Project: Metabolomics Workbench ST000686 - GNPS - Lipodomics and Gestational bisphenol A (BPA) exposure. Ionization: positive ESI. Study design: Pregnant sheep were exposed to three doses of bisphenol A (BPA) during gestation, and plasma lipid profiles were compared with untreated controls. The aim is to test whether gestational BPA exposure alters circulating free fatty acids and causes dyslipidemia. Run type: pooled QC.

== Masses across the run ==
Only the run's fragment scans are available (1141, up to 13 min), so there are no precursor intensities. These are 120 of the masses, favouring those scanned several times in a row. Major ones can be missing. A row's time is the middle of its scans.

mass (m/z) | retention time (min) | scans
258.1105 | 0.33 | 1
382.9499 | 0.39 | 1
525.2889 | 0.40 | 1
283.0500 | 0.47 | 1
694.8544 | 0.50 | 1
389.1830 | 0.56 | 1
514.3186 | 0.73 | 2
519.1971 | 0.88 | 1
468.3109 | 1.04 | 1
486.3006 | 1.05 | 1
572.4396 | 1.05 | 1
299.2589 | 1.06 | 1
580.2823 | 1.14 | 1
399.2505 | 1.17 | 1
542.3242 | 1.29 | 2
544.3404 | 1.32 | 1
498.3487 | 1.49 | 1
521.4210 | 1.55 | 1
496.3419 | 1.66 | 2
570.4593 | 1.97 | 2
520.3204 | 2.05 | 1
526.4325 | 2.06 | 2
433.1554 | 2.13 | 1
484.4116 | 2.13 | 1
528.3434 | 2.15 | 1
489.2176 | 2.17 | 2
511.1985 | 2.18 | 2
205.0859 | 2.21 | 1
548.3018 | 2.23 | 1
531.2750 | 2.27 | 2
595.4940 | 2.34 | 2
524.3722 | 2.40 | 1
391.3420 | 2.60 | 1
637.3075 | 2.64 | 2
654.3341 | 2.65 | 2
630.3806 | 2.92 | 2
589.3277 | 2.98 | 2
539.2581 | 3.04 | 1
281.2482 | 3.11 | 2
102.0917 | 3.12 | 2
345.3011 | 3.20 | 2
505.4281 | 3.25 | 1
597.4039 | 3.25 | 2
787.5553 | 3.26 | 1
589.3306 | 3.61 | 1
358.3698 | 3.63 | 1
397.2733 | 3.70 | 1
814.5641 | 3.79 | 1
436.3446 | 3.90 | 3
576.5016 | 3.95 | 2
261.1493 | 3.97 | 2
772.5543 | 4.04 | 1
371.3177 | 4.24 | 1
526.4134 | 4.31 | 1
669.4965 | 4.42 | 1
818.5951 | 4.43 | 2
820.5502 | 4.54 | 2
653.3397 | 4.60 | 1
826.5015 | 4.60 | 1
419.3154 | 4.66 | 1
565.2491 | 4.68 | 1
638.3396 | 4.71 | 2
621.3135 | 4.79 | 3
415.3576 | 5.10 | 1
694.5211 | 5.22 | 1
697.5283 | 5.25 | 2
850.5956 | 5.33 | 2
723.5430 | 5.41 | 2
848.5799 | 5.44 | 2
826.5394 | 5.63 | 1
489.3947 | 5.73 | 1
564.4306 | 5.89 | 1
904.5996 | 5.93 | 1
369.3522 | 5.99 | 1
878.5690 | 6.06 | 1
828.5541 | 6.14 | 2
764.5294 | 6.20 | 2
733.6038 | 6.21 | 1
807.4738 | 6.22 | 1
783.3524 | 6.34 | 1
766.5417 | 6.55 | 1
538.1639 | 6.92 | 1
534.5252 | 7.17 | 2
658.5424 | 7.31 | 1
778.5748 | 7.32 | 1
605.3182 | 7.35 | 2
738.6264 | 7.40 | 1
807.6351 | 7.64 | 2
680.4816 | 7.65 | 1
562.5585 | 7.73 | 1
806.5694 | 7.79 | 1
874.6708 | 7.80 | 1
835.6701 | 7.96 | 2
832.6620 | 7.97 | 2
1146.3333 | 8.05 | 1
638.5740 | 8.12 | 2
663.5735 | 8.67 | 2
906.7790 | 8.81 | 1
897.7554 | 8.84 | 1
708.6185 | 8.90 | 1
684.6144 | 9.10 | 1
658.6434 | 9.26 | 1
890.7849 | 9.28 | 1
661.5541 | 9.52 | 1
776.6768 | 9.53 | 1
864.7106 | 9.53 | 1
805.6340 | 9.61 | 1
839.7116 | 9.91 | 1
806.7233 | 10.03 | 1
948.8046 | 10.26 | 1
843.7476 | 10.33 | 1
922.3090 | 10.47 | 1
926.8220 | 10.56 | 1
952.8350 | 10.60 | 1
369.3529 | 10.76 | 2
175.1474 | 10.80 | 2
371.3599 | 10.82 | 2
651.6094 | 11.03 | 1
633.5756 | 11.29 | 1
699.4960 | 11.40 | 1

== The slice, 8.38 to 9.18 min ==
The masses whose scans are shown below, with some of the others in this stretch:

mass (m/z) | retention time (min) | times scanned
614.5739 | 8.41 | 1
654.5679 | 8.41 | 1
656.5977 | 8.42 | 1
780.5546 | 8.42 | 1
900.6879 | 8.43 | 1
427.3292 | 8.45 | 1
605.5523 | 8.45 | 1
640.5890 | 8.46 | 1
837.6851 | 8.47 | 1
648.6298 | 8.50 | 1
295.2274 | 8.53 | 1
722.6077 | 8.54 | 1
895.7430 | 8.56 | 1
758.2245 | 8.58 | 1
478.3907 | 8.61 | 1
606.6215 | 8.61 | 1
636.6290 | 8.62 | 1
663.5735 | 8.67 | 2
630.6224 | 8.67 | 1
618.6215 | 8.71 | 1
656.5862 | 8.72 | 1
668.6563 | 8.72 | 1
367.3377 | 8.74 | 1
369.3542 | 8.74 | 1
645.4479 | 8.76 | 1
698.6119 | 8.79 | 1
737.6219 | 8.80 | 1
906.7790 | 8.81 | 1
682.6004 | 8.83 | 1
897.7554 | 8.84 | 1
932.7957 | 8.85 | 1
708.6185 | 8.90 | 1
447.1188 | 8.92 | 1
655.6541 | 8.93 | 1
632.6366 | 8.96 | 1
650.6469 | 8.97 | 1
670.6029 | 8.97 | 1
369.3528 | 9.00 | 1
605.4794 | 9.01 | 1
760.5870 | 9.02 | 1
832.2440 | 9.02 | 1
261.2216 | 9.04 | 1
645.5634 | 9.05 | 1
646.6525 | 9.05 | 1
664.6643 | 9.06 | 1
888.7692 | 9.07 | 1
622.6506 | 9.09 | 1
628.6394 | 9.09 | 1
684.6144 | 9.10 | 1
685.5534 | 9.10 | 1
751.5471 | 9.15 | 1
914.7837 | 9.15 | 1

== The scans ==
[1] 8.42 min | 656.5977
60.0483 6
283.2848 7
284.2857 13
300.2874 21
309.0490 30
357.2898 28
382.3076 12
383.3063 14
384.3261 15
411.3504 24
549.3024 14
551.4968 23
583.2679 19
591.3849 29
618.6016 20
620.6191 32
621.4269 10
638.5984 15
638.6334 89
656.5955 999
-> The ion is C41H79NNaO3+. This ion alone may not settle the call.

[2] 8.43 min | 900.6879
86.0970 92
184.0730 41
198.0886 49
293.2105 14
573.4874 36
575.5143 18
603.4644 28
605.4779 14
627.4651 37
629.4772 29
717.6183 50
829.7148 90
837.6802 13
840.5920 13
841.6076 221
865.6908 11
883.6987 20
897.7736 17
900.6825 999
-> Mass differences fit C3H9N to 841.6076. Fragments with one fitting formula: 86.0970 C5H12N+.

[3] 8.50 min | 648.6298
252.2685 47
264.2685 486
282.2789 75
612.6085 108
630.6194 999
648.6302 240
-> Cer 18:1;O2/24:1, C42H81NO3, [M+H]+; ceramide by its class-specific fragments. Double-bond positions are not determined.
Assigned peaks:
  648.6302: C42H82NO3+ precursor
  630.6194: C42H80NO2+ loss of H2O
  612.6085: C42H78NO+ loss of 2 H2O
  282.2789: C18H36NO+
  264.2685: C18H34N+
  252.2685: C17H34N+

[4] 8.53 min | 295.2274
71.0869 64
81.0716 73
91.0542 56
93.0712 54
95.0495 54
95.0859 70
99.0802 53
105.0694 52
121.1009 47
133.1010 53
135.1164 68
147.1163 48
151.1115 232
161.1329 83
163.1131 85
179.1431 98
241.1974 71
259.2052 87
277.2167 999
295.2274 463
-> C18H31O3+; most likely C18H30O3 as [M+H]+. No structure assigned.
Assigned peaks:
  295.2274: C18H31O3+ precursor
  277.2167: C18H29O2+ loss of H2O
  259.2052: C18H27O+ loss of 2 H2O
  179.1431: C12H19O+ loss of C6H12O2
  163.1131: C11H15O+ loss of C7H16O2
  161.1329: C12H17+ loss of C6H14O3
  151.1115: C10H15O+ loss of C8H16O2
  147.1163: C11H15+ loss of C7H16O3
  135.1164: C10H15+ loss of C8H16O3
  133.1010: C10H13+ loss of C8H18O3
  121.1009: C9H13+ loss of C9H18O3
  105.0694: C8H9+ loss of C10H22O3
  99.0802: C6H11O+ loss of C12H20O2
  95.0859: C7H11+
  95.0495: C6H7O+
  91.0542: C7H7+

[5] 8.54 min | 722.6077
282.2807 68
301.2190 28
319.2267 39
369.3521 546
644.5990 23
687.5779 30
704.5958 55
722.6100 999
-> Lipid CE 20:4;O2 (C47H76O4, [M+NH4]+); chains and positions are not fixed.
Assigned peaks:
  722.6100: C47H80NO4+ precursor
  704.5958: C47H78NO3+ loss of H2O
  369.3521: C27H45+
  319.2267: C20H31O3+
  282.2807: C18H36NO+

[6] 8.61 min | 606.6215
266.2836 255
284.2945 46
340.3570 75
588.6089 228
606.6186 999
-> The ion is C40H80NO2+.
Assigned peaks:
  606.6186: C40H80NO2+ precursor
  588.6089: C40H78NO+ loss of H2O
  340.3570: C22H46NO+
  284.2945: C18H38NO+
  266.2836: C18H36N+

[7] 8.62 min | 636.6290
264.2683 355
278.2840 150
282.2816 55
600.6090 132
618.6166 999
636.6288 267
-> Cer 41:1;O2, C41H81NO3, [M+H]+; ceramide by its class-specific fragments. Only the total of carbons and double bonds is known.
Assigned peaks:
  636.6288: C41H82NO3+ precursor
  618.6166: C41H80NO2+ loss of H2O
  600.6090: C41H78NO+ loss of 2 H2O
  282.2816: C18H36NO+
  278.2840: C19H36N+
  264.2683: C18H34N+

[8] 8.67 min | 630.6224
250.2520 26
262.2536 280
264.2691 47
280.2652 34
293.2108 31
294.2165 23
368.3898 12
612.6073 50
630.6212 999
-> C42H80NO2+; most likely C42H81NO3 as [M+H-H2O]+. No structure assigned.
Assigned peaks:
  630.6212: C42H80NO2+ precursor
  612.6073: C42H78NO+ loss of H2O
  368.3898: C24H50NO+
  280.2652: C18H34NO+
  264.2691: C18H34N+
  262.2536: C18H32N+
  250.2520: C17H32N+

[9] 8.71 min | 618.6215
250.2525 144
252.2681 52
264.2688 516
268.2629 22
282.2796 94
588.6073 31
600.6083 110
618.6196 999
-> ceramide; Cer 18:1;O2/23:0; C41H81NO3; [M+H-H2O]+.
Assigned peaks:
  618.6196: C41H80NO2+ precursor
  600.6083: C41H78NO+ loss of H2O
  588.6073: C40H78NO+ loss of CH2O
  282.2796: C18H36NO+
  268.2629: C17H34NO+
  264.2688: C18H34N+
  252.2681: C17H34N+
  250.2525: C17H32N+

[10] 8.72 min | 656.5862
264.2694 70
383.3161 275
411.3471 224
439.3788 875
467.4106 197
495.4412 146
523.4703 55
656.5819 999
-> triacylglycerol; TG 36:0; C39H74O6; [M+NH4]+.
Assigned peaks:
  656.5819: C39H78NO6+ precursor
  523.4703: C33H63O4+ loss of C6H15NO2
  495.4412: C31H59O4+ loss of C8H19NO2
  467.4106: C29H55O4+ loss of C10H23NO2
  439.3788: C27H51O4+
  411.3471: C25H47O4+
  383.3161: C23H43O4+
  264.2694: C18H34N+

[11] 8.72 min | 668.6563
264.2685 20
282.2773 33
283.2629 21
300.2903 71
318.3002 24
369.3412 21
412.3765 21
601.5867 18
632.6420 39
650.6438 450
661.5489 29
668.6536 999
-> A weak lead: Cer 42:0;O3, C42H85NO4, [M+H]+.
Assigned peaks:
  668.6536: C42H86NO4+ precursor
  650.6438: C42H84NO3+ loss of H2O
  412.3765: C25H50NO3+
  318.3002: C18H40NO3+
  300.2903: C18H38NO2+
  283.2629: C18H35O2+
  282.2773: C18H36NO+
  264.2685: C18H34N+

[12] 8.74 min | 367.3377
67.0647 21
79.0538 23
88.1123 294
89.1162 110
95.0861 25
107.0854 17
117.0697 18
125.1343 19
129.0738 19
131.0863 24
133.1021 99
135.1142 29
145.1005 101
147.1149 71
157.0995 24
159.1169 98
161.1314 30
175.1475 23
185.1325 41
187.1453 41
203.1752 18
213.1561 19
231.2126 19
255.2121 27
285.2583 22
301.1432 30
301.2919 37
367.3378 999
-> Fragments with one fitting formula: 159.1169 C12H15+, 133.1021 C10H13+, 131.0863 C10H11+, 117.0697 C9H9+, 107.0854 C8H11+, 95.0861 C7H11+, 88.1123 C5H14N+, 79.0538 C6H7+.

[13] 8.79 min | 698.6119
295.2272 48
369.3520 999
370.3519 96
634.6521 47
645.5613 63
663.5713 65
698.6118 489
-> C45H80NO4+; most likely C45H76O4 as [M+NH4]+. No structure assigned. Class: Steroids and steroid derivatives.
Assigned peaks:
  698.6118: C45H80NO4+ precursor
  663.5713: C45H75O3+ loss of H2O + NH3
  645.5613: C45H73O2+ loss of 2 H2O + NH3
  369.3520: C27H45+
  295.2272: C18H31O3+

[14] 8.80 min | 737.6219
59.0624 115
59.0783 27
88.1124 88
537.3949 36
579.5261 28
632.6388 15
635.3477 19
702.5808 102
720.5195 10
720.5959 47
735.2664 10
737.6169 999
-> Tentative composition C47H81N2O4+. This ion alone may not settle the call.
Assigned peaks:
  737.6169: C47H81N2O4+ precursor
  720.5959: C47H78NO4+ loss of NH3
  702.5808: C47H76NO3+ loss of H2O + NH3
  579.5261: C39H67N2O+ loss of C8H14O3
  537.3949: C35H53O4+
  88.1124: C5H14N+

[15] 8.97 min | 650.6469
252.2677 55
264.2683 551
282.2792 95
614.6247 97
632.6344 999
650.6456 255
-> Cer 18:1;O2/24:0, C42H83NO3, [M+H]+; ceramide by its class-specific fragments.
Assigned peaks:
  650.6456: C42H84NO3+ precursor
  632.6344: C42H82NO2+ loss of H2O
  614.6247: C42H80NO+ loss of 2 H2O
  282.2792: C18H36NO+
  264.2683: C18H34N+
  252.2677: C17H34N+

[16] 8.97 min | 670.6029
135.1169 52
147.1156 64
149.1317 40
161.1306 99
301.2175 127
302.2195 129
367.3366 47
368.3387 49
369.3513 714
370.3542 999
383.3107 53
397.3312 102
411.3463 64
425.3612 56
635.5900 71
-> Tentative composition C40H80NO6+. A better scan would help confirm this.

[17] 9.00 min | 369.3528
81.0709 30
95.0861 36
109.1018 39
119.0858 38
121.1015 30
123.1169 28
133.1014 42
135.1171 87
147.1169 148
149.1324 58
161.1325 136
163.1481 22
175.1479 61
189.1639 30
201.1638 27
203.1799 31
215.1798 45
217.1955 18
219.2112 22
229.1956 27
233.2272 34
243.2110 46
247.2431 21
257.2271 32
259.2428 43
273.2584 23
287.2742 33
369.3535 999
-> The ion is C27H45+. Class: Steroids and steroid derivatives. Possibly formed in the source.
Assigned peaks:
  369.3535: C27H45+ precursor
  287.2742: C21H35+ loss of C6H10
  273.2584: C20H33+ loss of C7H12
  259.2428: C19H31+ loss of C8H14
  257.2271: C19H29+ loss of C8H16
  247.2431: C18H31+ loss of C9H14
  243.2110: C18H27+ loss of C9H18
  233.2272: C17H29+ loss of C10H16
  229.1956: C17H25+ loss of C10H20
  219.2112: C16H27+ loss of C11H18
  217.1955: C16H25+ loss of C11H20
  215.1798: C16H23+ loss of C11H22
  203.1799: C15H23+ loss of C12H22
  201.1638: C15H21+ loss of C12H24
  189.1639: C14H21+ loss of C13H24
  175.1479: C13H19+ loss of C14H26
  163.1481: C12H19+
  161.1325: C12H17+
  149.1324: C11H17+
  147.1169: C11H15+
  135.1171: C10H15+
  133.1014: C10H13+
  123.1169: C9H15+
  121.1015: C9H13+
  119.0858: C9H11+
  109.1018: C8H13+
  95.0861: C7H11+
  81.0709: C6H9+

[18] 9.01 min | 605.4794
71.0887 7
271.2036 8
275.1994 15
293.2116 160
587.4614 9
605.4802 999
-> Tentative composition C37H65O6+.
Assigned peaks:
  605.4802: C37H65O6+ precursor
  293.2116: C18H29O3+
  275.1994: C18H27O2+
  271.2036: C19H27O+

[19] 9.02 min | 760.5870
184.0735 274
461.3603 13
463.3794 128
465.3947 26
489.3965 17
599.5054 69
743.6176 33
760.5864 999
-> Fragments are those of a phosphatidylcholine. Mass fits PC 34:1, C42H82NO8P, as [M+H]+.
Assigned peaks:
  760.5864: C42H83NO8P+ precursor
  599.5054: C39H67O4+
  465.3947: C29H53O4+
  463.3794: C29H51O4+
  184.0735: C5H15NO4P+

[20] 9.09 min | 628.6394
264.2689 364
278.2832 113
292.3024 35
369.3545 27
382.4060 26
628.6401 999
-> C43H82NO+; most likely C43H85NO3 as [M+H-2H2O]+. No structure assigned.
Assigned peaks:
  628.6401: C43H82NO+ precursor
  382.4060: C25H52NO+
  278.2832: C19H36N+
  264.2689: C18H34N+

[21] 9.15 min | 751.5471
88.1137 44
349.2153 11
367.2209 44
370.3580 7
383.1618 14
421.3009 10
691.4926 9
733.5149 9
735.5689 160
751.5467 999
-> Tentative composition C49H76KO3+. This ion alone may not settle the call.

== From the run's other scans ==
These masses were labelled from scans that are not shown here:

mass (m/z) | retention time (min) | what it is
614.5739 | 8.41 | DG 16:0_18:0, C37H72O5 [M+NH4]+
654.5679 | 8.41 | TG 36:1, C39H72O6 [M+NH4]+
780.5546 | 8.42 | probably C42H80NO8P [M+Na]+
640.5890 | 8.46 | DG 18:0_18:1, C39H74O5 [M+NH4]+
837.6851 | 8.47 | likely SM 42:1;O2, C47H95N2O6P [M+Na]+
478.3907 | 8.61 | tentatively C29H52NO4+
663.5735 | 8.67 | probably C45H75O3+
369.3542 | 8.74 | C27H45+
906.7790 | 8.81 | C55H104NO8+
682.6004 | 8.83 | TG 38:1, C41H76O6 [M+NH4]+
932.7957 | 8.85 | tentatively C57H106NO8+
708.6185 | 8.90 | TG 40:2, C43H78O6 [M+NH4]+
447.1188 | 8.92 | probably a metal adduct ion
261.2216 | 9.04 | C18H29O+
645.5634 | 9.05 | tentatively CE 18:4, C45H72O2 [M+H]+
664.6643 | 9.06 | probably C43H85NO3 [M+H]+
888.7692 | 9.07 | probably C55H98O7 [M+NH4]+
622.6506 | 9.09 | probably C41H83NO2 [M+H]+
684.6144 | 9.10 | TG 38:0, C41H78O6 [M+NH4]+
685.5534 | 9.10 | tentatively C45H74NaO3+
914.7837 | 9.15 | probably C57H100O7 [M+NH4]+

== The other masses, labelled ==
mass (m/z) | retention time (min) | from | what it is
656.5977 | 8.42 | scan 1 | probably C41H79NNaO3+
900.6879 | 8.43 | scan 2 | unlabelled
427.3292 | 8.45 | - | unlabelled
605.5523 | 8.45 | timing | probably [M+H-H2O]+ of the molecule that gives 640.5890 (DG 18:0_18:1)
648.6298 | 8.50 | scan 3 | Cer 18:1;O2/24:1, C42H81NO3 [M+H]+
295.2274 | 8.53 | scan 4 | probably C18H30O3 [M+H]+
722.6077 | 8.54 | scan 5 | CE 20:4;O2, C47H76O4 [M+NH4]+
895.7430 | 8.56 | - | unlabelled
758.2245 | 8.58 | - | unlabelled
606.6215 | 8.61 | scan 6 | C40H80NO2+
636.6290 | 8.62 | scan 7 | Cer 41:1;O2, C41H81NO3 [M+H]+
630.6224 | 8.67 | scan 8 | probably C42H81NO3 [M+H-H2O]+
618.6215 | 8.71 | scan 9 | Cer 18:1;O2/23:0, C41H81NO3 [M+H-H2O]+
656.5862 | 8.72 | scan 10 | TG 36:0, C39H74O6 [M+NH4]+
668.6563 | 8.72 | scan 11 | tentatively Cer 42:0;O3, C42H85NO4 [M+H]+
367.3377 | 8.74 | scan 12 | unlabelled
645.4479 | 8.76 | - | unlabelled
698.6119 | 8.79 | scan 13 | probably C45H76O4 [M+NH4]+
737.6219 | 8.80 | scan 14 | tentatively C47H81N2O4+
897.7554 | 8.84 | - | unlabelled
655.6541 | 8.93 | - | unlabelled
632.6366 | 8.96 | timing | probably [M+H-H2O]+ of the molecule that gives 650.6469 (Cer 18:1;O2/24:0)
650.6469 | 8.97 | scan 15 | Cer 18:1;O2/24:0, C42H83NO3 [M+H]+
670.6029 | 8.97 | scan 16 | tentatively C40H80NO6+
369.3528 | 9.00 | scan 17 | C27H45+
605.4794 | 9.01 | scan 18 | tentatively C37H65O6+
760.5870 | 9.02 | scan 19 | PC 34:1, C42H82NO8P [M+H]+
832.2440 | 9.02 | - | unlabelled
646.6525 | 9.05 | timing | probably [M+H-H2O]+ of the molecule that gives 664.6643 (C43H85NO3)
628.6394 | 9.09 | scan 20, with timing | probably [M+H-2H2O]+ of the molecule that gives 664.6643 (C43H85NO3)
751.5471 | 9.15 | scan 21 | tentatively C49H76KO3+

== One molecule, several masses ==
- At 8.46 min, 2 masses probably come from one molecule, DG 18:0_18:1 (C39H74O5): 640.5890 [M+NH4]+ and 605.5523 [M+H-H2O]+.
- At 8.97 min, 2 masses probably come from one molecule, Cer 18:1;O2/24:0 (C42H83NO3): 650.6469 [M+H]+ and 632.6366 [M+H-H2O]+.
- At 9.06 min, 3 masses probably come from one molecule, C43H85NO3: 664.6643 [M+H]+, 646.6525 [M+H-H2O]+ and 628.6394 [M+H-2H2O]+.